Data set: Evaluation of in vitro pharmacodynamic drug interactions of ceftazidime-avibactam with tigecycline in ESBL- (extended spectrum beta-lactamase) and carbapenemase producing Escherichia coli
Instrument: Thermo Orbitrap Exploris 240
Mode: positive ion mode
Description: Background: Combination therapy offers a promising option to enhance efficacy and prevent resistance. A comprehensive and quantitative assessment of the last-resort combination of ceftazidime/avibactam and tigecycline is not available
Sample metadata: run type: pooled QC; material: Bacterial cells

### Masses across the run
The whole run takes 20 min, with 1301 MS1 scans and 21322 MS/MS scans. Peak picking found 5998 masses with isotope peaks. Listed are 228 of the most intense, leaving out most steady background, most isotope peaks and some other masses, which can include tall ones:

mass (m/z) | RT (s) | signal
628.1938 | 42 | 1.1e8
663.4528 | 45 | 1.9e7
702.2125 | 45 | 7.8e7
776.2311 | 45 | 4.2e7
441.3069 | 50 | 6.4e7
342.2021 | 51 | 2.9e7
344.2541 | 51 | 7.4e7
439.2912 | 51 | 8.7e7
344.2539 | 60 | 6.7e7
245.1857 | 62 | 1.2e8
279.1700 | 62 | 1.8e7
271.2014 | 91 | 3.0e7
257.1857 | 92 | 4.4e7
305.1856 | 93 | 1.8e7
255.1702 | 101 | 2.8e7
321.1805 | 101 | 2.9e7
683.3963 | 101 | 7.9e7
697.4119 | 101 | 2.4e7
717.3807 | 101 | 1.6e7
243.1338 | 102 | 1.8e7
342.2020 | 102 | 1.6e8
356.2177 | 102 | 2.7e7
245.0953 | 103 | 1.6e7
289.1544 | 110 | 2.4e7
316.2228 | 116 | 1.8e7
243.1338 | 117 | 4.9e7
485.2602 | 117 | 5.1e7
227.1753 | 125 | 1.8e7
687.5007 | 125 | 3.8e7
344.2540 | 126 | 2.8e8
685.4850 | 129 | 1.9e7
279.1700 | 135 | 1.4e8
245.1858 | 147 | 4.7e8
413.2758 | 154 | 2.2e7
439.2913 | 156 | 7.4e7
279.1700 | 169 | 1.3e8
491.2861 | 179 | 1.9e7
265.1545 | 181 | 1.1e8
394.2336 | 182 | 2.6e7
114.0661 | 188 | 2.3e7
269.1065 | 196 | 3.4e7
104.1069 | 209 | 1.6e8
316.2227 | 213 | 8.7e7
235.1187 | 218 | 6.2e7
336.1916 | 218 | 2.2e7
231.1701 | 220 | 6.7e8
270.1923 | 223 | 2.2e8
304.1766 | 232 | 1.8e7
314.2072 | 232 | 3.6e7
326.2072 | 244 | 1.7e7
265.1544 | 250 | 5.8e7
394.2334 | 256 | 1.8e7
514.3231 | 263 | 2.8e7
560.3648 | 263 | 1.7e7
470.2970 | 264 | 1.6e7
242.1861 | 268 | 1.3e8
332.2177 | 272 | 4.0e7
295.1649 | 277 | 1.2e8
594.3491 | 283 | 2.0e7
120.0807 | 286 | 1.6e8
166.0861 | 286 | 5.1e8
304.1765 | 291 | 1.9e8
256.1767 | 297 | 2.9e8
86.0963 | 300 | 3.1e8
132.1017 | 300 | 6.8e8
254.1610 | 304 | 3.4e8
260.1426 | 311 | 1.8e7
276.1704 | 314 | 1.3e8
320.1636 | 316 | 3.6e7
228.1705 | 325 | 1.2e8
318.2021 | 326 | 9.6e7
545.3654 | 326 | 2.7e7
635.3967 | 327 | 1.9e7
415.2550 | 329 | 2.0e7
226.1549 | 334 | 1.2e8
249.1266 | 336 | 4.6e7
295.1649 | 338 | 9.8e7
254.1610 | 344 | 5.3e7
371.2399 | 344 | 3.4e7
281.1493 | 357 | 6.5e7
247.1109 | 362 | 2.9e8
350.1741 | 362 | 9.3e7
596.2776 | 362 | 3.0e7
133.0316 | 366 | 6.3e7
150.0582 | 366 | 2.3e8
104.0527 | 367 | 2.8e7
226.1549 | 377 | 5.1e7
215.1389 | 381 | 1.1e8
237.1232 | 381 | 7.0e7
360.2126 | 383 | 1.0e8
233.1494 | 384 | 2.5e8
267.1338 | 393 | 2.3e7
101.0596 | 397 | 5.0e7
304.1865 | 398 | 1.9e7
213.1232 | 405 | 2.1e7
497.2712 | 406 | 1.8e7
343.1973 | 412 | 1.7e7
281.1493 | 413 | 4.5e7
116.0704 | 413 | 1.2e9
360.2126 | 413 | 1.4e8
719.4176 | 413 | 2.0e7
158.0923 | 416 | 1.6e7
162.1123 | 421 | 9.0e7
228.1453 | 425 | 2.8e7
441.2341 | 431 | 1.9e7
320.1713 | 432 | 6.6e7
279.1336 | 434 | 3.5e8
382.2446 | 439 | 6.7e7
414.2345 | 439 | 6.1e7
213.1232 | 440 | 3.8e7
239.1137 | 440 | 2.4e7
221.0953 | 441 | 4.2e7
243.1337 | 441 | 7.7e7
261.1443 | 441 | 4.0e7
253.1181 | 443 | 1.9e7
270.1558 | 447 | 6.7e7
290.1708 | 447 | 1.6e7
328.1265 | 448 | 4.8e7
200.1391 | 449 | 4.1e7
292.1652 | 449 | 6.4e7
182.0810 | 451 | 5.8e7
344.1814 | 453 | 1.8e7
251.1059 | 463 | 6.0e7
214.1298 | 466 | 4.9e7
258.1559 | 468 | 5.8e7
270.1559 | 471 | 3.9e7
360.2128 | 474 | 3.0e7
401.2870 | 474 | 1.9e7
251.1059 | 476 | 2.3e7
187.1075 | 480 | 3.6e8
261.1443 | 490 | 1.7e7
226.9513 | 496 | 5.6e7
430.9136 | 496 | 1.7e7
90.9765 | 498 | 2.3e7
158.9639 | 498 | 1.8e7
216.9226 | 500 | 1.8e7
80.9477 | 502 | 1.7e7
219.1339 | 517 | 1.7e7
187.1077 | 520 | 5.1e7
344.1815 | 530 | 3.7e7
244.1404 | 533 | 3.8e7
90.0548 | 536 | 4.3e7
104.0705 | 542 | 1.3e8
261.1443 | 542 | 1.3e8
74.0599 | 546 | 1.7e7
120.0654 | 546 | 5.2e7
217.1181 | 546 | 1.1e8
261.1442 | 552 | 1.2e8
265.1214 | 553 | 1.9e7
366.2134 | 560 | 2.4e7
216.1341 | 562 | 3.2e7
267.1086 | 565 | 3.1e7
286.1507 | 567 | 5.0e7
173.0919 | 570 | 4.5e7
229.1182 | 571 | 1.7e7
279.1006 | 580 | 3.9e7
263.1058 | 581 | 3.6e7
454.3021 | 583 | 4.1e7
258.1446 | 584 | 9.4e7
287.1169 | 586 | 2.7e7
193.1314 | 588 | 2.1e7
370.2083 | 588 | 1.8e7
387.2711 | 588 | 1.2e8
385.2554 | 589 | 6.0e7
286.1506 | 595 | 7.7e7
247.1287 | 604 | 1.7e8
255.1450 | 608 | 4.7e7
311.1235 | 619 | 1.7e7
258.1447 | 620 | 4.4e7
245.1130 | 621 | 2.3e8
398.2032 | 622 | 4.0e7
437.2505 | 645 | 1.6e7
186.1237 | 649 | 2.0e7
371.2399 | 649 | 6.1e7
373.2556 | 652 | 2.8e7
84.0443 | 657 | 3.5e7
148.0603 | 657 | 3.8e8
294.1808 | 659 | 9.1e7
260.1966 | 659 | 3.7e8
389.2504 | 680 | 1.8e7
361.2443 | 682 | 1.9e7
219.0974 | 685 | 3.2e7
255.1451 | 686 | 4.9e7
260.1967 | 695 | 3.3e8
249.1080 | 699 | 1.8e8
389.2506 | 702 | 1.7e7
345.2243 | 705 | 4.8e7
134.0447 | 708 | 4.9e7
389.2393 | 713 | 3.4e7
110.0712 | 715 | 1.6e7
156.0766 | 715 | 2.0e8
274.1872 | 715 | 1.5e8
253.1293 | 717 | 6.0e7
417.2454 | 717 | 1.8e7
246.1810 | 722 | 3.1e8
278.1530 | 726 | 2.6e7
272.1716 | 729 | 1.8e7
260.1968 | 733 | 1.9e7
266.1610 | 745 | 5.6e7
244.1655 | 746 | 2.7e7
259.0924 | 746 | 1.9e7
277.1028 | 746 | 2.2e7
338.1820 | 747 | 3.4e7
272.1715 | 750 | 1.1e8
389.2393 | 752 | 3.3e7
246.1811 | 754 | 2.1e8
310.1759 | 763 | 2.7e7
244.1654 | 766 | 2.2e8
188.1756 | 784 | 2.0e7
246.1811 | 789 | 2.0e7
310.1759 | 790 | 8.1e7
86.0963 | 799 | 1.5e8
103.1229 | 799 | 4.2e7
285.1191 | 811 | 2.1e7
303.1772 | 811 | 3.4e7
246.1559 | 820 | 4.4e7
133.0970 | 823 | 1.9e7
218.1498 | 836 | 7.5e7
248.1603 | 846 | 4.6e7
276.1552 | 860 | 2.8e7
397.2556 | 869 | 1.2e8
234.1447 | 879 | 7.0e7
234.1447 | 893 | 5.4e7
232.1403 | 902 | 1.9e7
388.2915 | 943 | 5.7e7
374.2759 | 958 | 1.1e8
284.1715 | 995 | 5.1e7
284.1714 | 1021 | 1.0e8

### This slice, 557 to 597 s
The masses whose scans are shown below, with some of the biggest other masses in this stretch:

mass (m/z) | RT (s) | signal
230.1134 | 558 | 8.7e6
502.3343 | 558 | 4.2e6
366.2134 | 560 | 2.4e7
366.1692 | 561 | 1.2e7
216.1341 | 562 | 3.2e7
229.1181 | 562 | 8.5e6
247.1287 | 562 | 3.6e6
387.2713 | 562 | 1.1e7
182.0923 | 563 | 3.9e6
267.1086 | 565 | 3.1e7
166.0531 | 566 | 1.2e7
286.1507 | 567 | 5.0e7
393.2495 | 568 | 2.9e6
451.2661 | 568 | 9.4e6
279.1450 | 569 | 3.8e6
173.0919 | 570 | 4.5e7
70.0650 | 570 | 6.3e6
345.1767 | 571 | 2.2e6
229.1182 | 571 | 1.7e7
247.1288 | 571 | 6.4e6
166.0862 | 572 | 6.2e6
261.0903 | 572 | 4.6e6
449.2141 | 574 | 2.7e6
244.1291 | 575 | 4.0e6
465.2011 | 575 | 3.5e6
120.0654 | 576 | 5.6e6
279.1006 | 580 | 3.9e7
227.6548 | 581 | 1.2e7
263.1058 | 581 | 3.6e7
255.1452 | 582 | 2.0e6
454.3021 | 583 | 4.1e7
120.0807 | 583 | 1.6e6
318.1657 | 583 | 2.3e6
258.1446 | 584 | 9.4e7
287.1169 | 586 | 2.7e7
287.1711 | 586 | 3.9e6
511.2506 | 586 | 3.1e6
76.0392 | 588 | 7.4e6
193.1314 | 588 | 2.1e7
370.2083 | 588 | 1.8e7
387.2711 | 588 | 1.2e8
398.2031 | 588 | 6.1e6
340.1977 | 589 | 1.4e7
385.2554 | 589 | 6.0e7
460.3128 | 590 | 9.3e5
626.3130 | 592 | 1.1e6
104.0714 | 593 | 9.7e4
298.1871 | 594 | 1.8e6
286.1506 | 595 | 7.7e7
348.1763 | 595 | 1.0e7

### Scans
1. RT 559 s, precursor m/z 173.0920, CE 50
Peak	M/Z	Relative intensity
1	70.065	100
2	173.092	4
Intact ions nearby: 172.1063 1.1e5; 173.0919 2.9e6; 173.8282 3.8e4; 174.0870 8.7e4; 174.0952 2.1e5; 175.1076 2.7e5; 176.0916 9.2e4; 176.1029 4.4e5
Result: Ion C7H13N2O3+, likely [M+H]+ of C7H12N2O3; structure open. Confidence 0.98. Class: Carboxylic acids and derivatives.
Structure candidates for C7H12N2O3 [M+H]+, most likely first: H-pro-gly-oh, O=C(O)CNC(=O)C1CCCN1, p=0.24; Glycyl-L-proline, NCC(=O)N1CCCC1C(=O)O, p=0.16; other, p=0.60
Peak assignments: 70.065 C4H8N+; 173.092 C7H13N2O3+ (precursor)

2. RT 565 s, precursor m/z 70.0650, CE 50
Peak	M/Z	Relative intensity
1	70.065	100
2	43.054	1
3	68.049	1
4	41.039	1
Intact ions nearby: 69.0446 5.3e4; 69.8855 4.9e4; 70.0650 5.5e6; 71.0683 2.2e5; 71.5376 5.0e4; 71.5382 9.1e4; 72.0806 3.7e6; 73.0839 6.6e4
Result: Ion formula C4H8N+; adduct and structure open. Possibly formed in the source. Confidence 0.99.
Peak assignments: 41.039 C3H5+ loss of CH3N; 43.054 C3H7+ loss of HCN; 70.065 C4H8N+ (precursor)

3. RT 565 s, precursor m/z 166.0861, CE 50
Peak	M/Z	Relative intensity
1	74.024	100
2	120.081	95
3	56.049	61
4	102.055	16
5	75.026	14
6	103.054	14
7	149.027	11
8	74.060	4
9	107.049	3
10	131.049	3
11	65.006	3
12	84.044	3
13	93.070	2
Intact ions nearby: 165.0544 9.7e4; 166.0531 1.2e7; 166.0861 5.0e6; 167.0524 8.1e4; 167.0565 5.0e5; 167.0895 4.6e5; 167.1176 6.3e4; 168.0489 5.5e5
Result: Likely Phenylalanine, NC(Cc1ccccc1)C(=O)O (C9H11NO2, [M+H]+). Confidence 0.85. Class: Carboxylic acids and derivatives. The spectrum may be mixed.
Structure candidates for C9H11NO2 [M+H]+, most likely first: Phenylalanine, NC(Cc1ccccc1)C(=O)O, p=0.85; other, p=0.15
Peak assignments: 56.049 C3H6N+; 74.024 C2H4NO2+ loss of C7H8; 74.060 C3H8NO+ loss of C6H4O; 102.055 C4H8NO2+ loss of C5H4; 103.054 C8H7+ loss of CH5NO2; 120.081 C8H10N+ phenylalanine immonium

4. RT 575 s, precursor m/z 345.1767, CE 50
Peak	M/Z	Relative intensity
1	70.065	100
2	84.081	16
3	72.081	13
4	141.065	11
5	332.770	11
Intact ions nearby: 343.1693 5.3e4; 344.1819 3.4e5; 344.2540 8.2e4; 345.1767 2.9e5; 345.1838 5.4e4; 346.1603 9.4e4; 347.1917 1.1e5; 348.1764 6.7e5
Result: This mass peaks at the same time as that of scan 1, and together they fit one molecule, C7H12N2O3, as [M+H]+ there and [2M+H]+ here. Likely Glycyl-L-proline, NCC(=O)N1CCCC1C(=O)O or a close isomer (C7H12N2O3, [2M+H]+). Confidence 0.86. Class: Carboxylic acids and derivatives. This ion alone may not settle the call.
Peak assignments: 70.065 C4H8N+; 72.081 C4H10N+; 84.081 C5H10N+

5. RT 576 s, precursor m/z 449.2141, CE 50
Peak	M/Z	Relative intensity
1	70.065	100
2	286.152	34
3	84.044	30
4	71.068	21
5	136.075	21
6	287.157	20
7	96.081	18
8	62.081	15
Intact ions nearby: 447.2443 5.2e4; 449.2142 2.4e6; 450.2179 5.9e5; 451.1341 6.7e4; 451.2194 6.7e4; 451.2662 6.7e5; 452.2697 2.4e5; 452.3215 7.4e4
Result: Tentative composition C20H29N6O6+. Confidence 0.50.
Peak assignments: 70.065 C4H8N+; 84.044 C4H6NO+; 96.081 C6H10N+; 136.075 C8H10NO+; 286.152 C13H22N2O5+•

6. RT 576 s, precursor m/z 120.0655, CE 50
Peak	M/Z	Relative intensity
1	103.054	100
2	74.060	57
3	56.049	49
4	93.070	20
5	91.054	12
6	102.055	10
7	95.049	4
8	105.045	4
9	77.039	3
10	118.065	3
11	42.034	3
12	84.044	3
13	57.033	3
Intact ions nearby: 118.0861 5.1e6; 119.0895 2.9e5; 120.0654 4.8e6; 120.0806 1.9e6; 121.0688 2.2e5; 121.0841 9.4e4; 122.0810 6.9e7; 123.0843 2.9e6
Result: Ion formula C4H10NO3+; adduct and structure open.

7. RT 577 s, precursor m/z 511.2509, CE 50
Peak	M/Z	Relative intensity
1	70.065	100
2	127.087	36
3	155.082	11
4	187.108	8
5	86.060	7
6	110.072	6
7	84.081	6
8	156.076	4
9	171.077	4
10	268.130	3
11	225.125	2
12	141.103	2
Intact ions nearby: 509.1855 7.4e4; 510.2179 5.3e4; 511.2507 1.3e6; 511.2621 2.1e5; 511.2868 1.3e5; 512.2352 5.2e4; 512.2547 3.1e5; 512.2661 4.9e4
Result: Tentatively CC(NC(=O)C1CCCN1C(=O)CNC(=O)C1CC(O)CN1C(=O)C1CCCN1C(=O)CN)C(=O)O or a related isomer (C22H34N6O8, [M+H]+). Confidence 0.53. Class: Polypeptides.
Peak assignments: 70.065 C4H8N+; 84.081 C5H10N+; 86.060 C4H8NO+; 110.072 C5H8N3+; 127.087 C6H11N2O+; 155.082 C7H11N2O2+; 187.108 C8H15N2O3+

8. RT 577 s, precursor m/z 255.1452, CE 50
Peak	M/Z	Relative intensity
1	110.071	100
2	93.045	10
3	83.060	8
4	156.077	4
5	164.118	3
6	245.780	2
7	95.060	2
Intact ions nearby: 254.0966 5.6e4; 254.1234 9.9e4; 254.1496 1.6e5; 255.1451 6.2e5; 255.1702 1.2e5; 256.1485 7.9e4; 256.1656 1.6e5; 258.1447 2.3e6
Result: Likely histidyl-dl-valine, CC(C)C(NC(=O)C(N)Cc1cnc[nH]1)C(=O)O or a close isomer (C11H18N4O3, [M+H]+). Confidence 0.78. Class: Carboxylic acids and derivatives.
Structure candidates for C11H18N4O3 [M+H]+, most likely first: histidyl-dl-valine, CC(C)C(NC(=O)C(N)Cc1cnc[nH]1)C(=O)O, p=0.28; valylhistidine, CC(C)C(N)C(=O)NC(Cc1cnc[nH]1)C(=O)O, p=0.04; other, p=0.68
Peak assignments: 83.060 C4H7N2+; 93.045 C5H5N2+; 110.071 C5H8N3+

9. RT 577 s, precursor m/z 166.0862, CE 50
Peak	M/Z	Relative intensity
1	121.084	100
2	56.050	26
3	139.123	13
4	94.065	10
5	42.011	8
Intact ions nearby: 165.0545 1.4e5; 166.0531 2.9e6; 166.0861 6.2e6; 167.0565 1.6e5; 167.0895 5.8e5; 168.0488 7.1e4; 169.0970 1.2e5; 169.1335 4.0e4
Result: Ion formula C9H12NO2+; adduct and structure open. Much of the strong signal is not assigned to this ion.

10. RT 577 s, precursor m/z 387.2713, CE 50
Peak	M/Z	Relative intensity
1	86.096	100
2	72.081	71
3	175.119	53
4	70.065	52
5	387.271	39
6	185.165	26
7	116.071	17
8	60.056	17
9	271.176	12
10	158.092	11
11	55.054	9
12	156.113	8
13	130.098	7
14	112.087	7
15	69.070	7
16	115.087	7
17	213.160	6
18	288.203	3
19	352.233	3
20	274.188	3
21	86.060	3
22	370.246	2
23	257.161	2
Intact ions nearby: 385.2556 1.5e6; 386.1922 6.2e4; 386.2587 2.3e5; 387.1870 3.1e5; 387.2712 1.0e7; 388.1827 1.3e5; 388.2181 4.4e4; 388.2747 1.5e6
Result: Tentatively VIR, CCC(C)C(NC(=O)C(N)C(C)C)C(=O)NC(CCCN=C(N)N)C(=O)O or a related isomer (C17H34N6O4, [M+H]+). Confidence 0.52. Class: Polypeptides.
Structure candidates for C17H34N6O4 [M+H]+, most likely first: VIR, CCC(C)C(NC(=O)C(N)C(C)C)C(=O)NC(CCCN=C(N)N)C(=O)O, p=0.18; valylleucylarginine, CC(C)CC(NC(=O)C(N)C(C)C)C(=O)NC(CCCN=C(N)N)C(=O)O, p=0.10; other, p=0.72
Peak assignments: 55.054 C4H7+; 69.070 C5H9+; 70.065 C4H8N+; 72.081 C4H10N+; 86.096 C5H12N+; 112.087 C5H10N3+; 115.087 C5H11N2O+; 116.071 C5H10NO2+; 130.098 C5H12N3O+; 156.113 C7H14N3O+; 158.092 C6H12N3O2+; 175.119 C6H15N4O2+; 185.165 C10H21N2O+; 213.160 C11H21N2O2+; 271.176 C12H23N4O3+; 387.271 C17H35N6O4+ (precursor)

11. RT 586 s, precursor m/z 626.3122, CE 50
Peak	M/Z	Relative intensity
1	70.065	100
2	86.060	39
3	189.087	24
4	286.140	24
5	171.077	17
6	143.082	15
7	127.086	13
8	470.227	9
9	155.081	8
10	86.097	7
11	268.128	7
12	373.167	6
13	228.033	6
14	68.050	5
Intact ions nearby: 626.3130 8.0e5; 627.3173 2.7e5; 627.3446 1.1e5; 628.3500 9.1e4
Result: Ion C27H44N7O10+, likely [M+H]+ of C27H43N7O10; structure open. Confidence 0.85. Class: Polypeptides.
Peak assignments: 68.050 C4H6N+; 70.065 C4H8N+; 86.060 C4H8NO+; 86.097 C5H12N+; 127.086 C6H11N2O+; 143.082 C6H11N2O2+; 155.081 C7H11N2O2+; 171.077 C7H11N2O3+; 189.087 C7H13N2O4+; 268.128 C12H18N3O4+; 373.167 C10H25N6O9+

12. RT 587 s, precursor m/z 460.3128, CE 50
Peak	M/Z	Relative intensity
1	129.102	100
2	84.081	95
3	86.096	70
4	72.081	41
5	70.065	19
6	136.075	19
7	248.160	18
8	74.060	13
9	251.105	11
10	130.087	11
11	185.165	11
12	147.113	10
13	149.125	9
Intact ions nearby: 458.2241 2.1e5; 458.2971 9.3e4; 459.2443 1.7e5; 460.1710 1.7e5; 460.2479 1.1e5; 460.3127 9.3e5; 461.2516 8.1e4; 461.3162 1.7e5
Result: Ion formula C21H42N5O6+; adduct and structure open. Confidence 1.00. Class: Polypeptides.
Peak assignments: 70.065 C4H8N+; 72.081 C4H10N+; 74.060 C3H8NO+; 84.081 C5H10N+; 86.096 C5H12N+; 129.102 C6H13N2O+; 130.087 C6H12NO2+; 136.075 C8H10NO+; 147.113 C6H15N2O2+; 185.165 C10H21N2O+; 248.160 C10H22N3O4+; 251.105 C15H13N3O+•

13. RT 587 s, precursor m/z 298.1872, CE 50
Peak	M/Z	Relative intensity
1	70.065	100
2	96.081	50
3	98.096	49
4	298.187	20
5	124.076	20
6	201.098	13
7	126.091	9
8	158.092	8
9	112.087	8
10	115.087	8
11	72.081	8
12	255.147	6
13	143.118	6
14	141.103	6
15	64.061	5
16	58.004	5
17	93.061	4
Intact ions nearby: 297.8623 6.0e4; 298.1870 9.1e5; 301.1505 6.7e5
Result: Ion formula C13H24N5O3+; adduct and structure open. Confidence 0.97. Class: Carboxylic acids and derivatives.
Peak assignments: 70.065 C4H8N+; 72.081 C4H10N+; 96.081 C6H10N+; 98.096 C6H12N+; 112.087 C5H10N3+; 115.087 C5H11N2O+; 124.076 C7H10NO+; 126.091 C7H12NO+; 141.103 C7H13N2O+; 143.118 C7H15N2O+; 158.092 C6H12N3O2+; 201.098 C7H13N4O3+ loss of C6H11N; 298.187 C13H24N5O3+ (precursor)

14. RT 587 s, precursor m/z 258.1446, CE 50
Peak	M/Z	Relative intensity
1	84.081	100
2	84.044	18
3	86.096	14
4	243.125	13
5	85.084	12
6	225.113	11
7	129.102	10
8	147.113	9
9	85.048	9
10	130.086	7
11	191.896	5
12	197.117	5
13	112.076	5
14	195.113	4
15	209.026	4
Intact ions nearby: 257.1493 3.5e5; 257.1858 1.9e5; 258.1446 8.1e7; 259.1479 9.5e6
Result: Tentative composition C11H20N3O4+. Confidence 0.79. Class: Carboxylic acids and derivatives.
Peak assignments: 84.044 C4H6NO+; 84.081 C5H10N+; 86.096 C5H12N+; 112.076 C6H10NO+; 129.102 C6H13N2O+; 130.086 C6H12NO2+; 147.113 C6H15N2O2+; 195.113 C10H15N2O2+ loss of CH5NO2

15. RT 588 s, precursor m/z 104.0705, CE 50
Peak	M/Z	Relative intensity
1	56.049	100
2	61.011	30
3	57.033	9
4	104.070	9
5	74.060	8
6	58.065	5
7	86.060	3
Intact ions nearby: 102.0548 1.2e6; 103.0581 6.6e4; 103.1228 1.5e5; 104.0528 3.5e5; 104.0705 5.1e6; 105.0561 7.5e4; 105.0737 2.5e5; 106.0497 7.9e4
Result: Ion formula C4H10NO2+; adduct and structure open. Confidence 1.00.
Peak assignments: 56.049 C3H6N+ loss of CH4O2; 57.033 C3H5O+ loss of CH5NO; 58.065 C3H8N+ loss of CH2O2; 74.060 C3H8NO+ loss of CH2O; 104.070 C4H10NO2+ (precursor)

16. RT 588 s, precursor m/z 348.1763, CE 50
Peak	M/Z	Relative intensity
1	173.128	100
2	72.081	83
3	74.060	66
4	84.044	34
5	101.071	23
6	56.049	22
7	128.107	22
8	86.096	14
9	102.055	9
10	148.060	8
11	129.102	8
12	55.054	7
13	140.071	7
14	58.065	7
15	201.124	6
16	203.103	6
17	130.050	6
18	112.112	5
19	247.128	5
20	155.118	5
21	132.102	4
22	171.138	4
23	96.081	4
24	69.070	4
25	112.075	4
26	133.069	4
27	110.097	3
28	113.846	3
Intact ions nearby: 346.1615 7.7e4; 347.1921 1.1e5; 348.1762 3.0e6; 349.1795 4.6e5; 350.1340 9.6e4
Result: Ion C14H26N3O7+, likely [M+H]+ of C14H25N3O7; structure open. Confidence 1.00.
Structure candidates for C14H25N3O7 [M+H]+, most likely first: Thr-Val-Glu, CC(C)C(NC(=O)C(N)C(C)O)C(=O)NC(CCC(=O)O)C(=O)O, p=0.43; other, p=0.57
Peak assignments: 55.054 C4H7+; 56.049 C3H6N+; 58.065 C3H8N+; 72.081 C4H10N+; 74.060 C3H8NO+; 84.044 C4H6NO+; 86.096 C5H12N+; 101.071 C4H9N2O+; 102.055 C4H8NO2+; 112.112 C7H14N+; 128.107 C7H14NO+; 129.102 C6H13N2O+; 130.050 C5H8NO3+; 132.102 C6H14NO2+; 140.071 C7H10NO2+; 148.060 C5H10NO4+; 155.118 C8H15N2O+; 173.128 C8H17N2O2+; 201.124 C9H17N2O3+; 203.103 C8H15N2O4+; 247.128 C10H19N2O5+

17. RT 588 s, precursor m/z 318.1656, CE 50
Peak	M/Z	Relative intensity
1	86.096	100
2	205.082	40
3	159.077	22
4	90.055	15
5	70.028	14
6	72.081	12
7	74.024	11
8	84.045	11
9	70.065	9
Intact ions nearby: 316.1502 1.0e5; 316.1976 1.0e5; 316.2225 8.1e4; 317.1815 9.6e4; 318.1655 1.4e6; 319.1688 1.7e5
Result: Ion C13H24N3O6+, likely [M+H]+ of C13H23N3O6; structure open. Confidence 1.00. Class: Carboxylic acids and derivatives.
Structure candidates for C13H23N3O6 [M+H]+, most likely first: Leu-Asp-Ala, CC(C)CC(N)C(=O)NC(CC(=O)O)C(=O)NC(C)C(=O)O, p=0.15; Ile-Asp-Ala, CCC(C)C(N)C(=O)NC(CC(=O)O)C(=O)NC(C)C(=O)O, p=0.08; other, p=0.77
Peak assignments: 70.028 C3H4NO+; 70.065 C4H8N+; 72.081 C4H10N+; 74.024 C2H4NO2+; 84.045 C4H6NO+; 86.096 C5H12N+; 90.055 C3H8NO2+; 159.077 C6H11N2O3+; 205.082 C7H13N2O5+

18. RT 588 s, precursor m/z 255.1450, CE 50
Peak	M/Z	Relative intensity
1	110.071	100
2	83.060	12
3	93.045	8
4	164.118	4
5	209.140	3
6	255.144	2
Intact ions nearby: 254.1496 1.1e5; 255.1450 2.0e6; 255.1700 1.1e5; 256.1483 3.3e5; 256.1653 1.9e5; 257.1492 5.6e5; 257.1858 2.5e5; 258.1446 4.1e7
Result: C11H18N4O3, [M+H]+: histidyl-dl-valine or an isomer (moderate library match). CC(C)C(NC(=O)C(N)Cc1c[nH]cn1)C(=O)O. (Carboxylic acids and derivatives).
Peak assignments: 83.060 C4H7N2+; 93.045 C5H5N2+; 110.071 C5H8N3+; 164.118 C9H14N3+ loss of C2H5NO3; 209.140 C10H17N4O+ loss of CH2O2; 255.144 C11H19N4O3+ (precursor)

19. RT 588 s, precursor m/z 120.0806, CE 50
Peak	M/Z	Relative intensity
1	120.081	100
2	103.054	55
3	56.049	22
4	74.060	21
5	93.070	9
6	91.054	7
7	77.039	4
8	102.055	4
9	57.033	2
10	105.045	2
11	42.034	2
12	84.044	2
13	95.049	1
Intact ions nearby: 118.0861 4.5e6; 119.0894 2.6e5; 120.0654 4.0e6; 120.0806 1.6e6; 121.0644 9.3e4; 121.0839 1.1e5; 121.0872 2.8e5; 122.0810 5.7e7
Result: Ion formula C8H10N+; adduct and structure open. Confidence 1.00.
Peak assignments: 56.049 C3H6N+ loss of C5H4; 77.039 C6H5+ loss of C2H5N; 91.054 C7H7+ loss of CH3N; 93.070 C7H9+ loss of HCN; 103.054 C8H7+ loss of NH3; 120.081 C8H10N+ (precursor)

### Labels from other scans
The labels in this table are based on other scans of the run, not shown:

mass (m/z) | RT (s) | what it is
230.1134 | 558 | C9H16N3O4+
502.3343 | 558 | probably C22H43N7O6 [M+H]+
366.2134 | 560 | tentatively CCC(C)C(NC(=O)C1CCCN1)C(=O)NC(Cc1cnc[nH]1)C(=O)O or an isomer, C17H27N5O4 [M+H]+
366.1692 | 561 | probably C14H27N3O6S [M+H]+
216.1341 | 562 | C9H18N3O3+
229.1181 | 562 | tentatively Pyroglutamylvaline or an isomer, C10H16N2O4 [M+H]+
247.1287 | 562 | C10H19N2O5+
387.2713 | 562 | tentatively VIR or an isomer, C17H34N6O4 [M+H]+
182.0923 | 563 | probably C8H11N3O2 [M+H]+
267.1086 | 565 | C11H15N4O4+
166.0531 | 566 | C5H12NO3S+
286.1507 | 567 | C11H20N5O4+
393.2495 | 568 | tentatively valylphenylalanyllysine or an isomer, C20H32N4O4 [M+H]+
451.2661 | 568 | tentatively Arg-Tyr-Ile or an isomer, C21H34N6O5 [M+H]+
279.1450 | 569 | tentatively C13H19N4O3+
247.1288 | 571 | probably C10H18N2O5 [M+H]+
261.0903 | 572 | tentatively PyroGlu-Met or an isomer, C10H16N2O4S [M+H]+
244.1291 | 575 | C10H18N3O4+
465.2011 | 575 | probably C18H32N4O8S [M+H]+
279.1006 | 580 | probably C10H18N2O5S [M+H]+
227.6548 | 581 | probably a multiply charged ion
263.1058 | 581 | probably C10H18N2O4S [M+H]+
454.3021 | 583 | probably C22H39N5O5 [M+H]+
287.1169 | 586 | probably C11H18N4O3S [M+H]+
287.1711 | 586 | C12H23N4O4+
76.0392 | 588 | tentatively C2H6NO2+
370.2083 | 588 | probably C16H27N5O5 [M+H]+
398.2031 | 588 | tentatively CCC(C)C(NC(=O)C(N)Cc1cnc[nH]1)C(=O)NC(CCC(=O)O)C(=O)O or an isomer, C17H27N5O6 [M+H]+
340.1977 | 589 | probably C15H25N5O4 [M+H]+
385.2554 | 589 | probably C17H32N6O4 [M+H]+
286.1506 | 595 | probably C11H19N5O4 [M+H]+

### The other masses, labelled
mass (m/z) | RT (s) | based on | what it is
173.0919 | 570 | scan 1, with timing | probably [M+H]+ of the molecule that gives 345.1767 (likely Glycyl-L-proline or an isomer)
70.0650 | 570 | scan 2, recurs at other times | C4H8N+ (perhaps background, or a peak's tail)
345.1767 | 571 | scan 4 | likely Glycyl-L-proline or an isomer, C7H12N2O3 [2M+H]+
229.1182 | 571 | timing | probably [M+H-H2O]+ of the molecule that gives 247.1288 (C10H18N2O5)
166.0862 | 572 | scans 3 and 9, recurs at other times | likely Phenylalanine, C9H11NO2 [M+H]+ (the spectrum may be mixed) (perhaps background, or a peak's tail)
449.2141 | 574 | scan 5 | tentatively C20H29N6O6+
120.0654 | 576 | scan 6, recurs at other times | probably C4H10NO3+ (perhaps background, or a peak's tail)
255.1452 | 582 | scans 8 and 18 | likely histidyl-dl-valine or an isomer, C11H18N4O3 [M+H]+
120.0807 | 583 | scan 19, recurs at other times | C8H10N+ (perhaps background, or a peak's tail)
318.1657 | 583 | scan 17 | probably C13H23N3O6 [M+H]+
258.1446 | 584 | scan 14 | tentatively C11H20N3O4+
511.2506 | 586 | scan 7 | tentatively CC(NC(=O)C1CCCN1C(=O)CNC(=O)C1CC(O)CN1C(=O)C1CCCN1C(=O)CN)C(=O)O or an isomer, C22H34N6O8 [M+H]+
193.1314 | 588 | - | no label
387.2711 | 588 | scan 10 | tentatively VIR or an isomer, C17H34N6O4 [M+H]+
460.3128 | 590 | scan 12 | C21H42N5O6+
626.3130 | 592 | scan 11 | probably C27H43N7O10 [M+H]+
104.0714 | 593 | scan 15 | C4H10NO2+
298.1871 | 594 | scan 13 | C13H24N5O3+
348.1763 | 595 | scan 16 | probably C14H25N3O7 [M+H]+

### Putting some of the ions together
- At 571 s, 2 masses probably come from one molecule, likely Glycyl-L-proline or an isomer (C7H12N2O3): 345.1767 [2M+H]+ and 173.0919 [M+H]+.
- At 571 s, 2 masses probably come from one molecule, C10H18N2O5: 247.1288 [M+H]+ and 229.1182 [M+H-H2O]+.